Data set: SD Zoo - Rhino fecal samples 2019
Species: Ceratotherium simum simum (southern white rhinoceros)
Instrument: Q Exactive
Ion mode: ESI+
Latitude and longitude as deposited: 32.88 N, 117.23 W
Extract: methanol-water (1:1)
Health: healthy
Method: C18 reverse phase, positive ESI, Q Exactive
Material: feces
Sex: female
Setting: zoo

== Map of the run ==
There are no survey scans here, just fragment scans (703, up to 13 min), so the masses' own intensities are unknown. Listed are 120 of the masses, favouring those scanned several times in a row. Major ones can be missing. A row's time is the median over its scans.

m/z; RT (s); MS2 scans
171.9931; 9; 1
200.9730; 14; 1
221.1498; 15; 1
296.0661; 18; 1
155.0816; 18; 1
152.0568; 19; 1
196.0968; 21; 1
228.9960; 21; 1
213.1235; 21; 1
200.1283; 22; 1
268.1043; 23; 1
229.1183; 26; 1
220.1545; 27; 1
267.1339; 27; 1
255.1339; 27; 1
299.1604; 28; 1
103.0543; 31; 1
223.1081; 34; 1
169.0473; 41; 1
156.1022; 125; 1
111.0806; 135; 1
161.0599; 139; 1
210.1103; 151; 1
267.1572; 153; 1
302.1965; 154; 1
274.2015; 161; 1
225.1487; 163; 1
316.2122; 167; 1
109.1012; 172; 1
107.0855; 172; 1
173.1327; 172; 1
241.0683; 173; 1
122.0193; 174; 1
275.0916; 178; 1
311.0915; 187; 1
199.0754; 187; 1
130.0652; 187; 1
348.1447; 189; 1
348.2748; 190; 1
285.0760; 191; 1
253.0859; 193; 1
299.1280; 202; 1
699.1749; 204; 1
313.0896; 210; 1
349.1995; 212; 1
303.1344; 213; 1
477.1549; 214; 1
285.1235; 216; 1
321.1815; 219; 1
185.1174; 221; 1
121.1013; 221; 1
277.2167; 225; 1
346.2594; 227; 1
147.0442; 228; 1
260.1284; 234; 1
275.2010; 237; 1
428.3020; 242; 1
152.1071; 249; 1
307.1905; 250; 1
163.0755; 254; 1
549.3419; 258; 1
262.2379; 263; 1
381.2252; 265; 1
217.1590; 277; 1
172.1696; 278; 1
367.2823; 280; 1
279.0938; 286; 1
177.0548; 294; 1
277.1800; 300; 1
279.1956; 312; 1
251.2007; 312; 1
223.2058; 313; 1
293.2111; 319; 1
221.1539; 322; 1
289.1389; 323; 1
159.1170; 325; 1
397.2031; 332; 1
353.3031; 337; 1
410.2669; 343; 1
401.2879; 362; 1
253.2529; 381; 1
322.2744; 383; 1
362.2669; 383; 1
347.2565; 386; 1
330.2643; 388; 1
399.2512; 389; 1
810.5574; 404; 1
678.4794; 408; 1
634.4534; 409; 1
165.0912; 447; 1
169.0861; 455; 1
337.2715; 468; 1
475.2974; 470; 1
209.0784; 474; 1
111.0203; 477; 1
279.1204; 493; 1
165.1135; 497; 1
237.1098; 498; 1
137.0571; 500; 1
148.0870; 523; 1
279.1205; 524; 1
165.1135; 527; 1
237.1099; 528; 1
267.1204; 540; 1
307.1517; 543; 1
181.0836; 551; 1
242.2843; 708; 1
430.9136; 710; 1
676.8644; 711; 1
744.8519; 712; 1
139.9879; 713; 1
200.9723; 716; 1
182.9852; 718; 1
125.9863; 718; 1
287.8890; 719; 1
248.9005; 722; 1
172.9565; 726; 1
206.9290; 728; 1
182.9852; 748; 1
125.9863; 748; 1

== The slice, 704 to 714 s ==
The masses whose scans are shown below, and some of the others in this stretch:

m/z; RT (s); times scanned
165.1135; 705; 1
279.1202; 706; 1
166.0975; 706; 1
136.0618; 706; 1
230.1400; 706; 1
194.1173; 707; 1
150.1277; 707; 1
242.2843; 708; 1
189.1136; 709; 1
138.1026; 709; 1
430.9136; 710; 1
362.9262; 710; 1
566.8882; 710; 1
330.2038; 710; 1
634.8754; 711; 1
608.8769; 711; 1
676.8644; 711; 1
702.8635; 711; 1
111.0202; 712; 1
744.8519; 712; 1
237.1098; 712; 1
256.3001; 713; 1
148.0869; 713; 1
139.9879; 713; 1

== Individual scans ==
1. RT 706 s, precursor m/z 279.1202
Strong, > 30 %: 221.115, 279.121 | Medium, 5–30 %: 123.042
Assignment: Ion formula probably C13H20NaO5+. A better scan would help confirm this.
Peak assignments:
- 123.042 = C5H8NaO2+ loss of C8H12O3
- 221.115 = C11H18NaO3+ loss of C2H2O2
- 279.121 = C13H20NaO5+ (precursor)

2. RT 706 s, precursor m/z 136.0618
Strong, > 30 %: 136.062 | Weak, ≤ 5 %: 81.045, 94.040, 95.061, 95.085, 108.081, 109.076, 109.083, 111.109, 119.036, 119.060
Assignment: Ion formula C5H6N5+; adduct and structure open.

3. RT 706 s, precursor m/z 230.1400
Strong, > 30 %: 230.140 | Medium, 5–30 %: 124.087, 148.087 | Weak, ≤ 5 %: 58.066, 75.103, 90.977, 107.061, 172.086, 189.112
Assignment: C12H16N5+; most likely C12H15N5 as [M+H]+. No structure assigned.
Candidates for C12H15N5 [M+H]+, with the chance of each:
- 0.06 Cc1cc(Nc2nc(C)cc(C)n2)nc(C)n1 (in silico)
- 0.05 Cc1cc(C)nc(Nc2nc(C)cc(C)n2)n1
- 0.04 Cc1cc(Nc2cc(C)nc(C)n2)nc(C)n1
- 0.85 none of these
Peak assignments:
- 58.066 = C3H8N+ loss of C9H8N4
- 107.061 = C6H7N2+ loss of C6H9N3
- 124.087 = C6H10N3+ loss of C6H6N2
- 148.087 = C8H10N3+ loss of C4H6N2
- 172.086 = C10H10N3+ loss of C2H6N2
- 230.140 = C12H16N5+ (precursor)

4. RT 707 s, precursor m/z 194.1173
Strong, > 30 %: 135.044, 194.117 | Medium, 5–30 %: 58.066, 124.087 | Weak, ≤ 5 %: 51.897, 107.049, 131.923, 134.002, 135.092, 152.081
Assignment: Tentatively (4-carboxyphenyl)methyl-trimethylazanium, C[N+](C)(C)Cc1ccc(C(=O)O)cc1 (C11H16NO2, [M]+).
Candidates for C11H16NO2 [M]+, with the chance of each:
- 0.56 (4-carboxyphenyl)methyl-trimethylazanium, C[N+](C)(C)Cc1ccc(C(=O)O)cc1
- 0.06 (3-carboxyphenyl)methyl-trimethylazanium, C[N+](C)(C)Cc1cccc(C(=O)O)c1
- 0.38 none of these
Peak assignments:
- 58.066 = C3H8N+ loss of C8H8O2
- 107.049 = C7H7O+ loss of C4H9NO
- 135.044 = C8H7O2+ loss of C3H9N
- 194.117 = C11H16NO2+ (precursor)

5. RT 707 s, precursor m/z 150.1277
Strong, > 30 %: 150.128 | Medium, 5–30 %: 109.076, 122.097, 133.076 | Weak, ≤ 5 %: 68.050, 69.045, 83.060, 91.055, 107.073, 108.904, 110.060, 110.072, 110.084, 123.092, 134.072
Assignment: Ion formula C10H16N+; adduct and structure open.

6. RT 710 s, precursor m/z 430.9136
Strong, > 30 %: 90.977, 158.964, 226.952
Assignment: Likely salt cluster ion.

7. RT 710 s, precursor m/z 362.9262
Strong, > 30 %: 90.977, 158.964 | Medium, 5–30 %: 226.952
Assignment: Likely salt cluster ion.

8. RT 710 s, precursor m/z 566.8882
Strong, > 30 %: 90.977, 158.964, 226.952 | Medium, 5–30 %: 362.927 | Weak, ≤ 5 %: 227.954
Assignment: Likely salt cluster ion.

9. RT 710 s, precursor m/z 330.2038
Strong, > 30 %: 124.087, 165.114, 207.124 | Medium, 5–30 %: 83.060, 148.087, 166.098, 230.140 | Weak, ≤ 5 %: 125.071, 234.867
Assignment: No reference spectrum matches. Ranked ion formulas (unconfirmed): C16H24N7O+, score 0.17. Low-mass fragments fit 166.098 C8H12N3O+, 165.114 C8H13N4+, 124.087 C6H10N3+, 83.060 C4H7N2+.

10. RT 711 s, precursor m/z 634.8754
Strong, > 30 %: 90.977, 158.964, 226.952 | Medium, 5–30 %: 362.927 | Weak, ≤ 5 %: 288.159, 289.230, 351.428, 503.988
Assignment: Likely salt cluster ion.

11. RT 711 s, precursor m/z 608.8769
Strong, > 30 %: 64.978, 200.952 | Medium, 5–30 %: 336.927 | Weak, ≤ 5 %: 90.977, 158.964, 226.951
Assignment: Likely inorganic or metal-containing ion.

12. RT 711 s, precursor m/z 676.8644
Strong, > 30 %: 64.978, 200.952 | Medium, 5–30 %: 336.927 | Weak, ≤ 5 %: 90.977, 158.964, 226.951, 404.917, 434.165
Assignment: Likely inorganic or metal-containing ion.

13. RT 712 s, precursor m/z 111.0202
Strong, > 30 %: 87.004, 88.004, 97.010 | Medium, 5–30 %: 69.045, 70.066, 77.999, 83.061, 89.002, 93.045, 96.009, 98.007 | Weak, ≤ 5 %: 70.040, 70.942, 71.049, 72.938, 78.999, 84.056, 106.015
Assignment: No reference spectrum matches. Formula: undetermined.

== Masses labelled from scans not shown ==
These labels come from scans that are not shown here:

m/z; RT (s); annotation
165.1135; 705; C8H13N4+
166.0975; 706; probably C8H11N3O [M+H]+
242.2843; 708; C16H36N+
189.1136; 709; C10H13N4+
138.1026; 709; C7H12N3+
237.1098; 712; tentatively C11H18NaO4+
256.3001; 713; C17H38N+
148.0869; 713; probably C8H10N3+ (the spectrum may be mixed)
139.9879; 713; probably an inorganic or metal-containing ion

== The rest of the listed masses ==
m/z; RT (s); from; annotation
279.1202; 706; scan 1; tentatively C13H20NaO5+
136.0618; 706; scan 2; probably C5H6N5+
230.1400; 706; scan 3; probably C12H15N5 [M+H]+
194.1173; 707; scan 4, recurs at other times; tentatively (4-carboxyphenyl)methyl-trimethylazanium, C11H16NO2 [M]+, usually a lab contaminant (perhaps background, or a peak's tail)
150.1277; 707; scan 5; probably C10H16N+
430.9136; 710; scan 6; probably a salt cluster ion
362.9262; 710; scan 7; probably a salt cluster ion
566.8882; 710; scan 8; probably a salt cluster ion
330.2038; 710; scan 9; unassigned
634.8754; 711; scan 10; probably a salt cluster ion
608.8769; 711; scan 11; probably an inorganic or metal-containing ion
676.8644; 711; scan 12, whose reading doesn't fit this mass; unassigned
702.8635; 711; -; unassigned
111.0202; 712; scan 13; unassigned
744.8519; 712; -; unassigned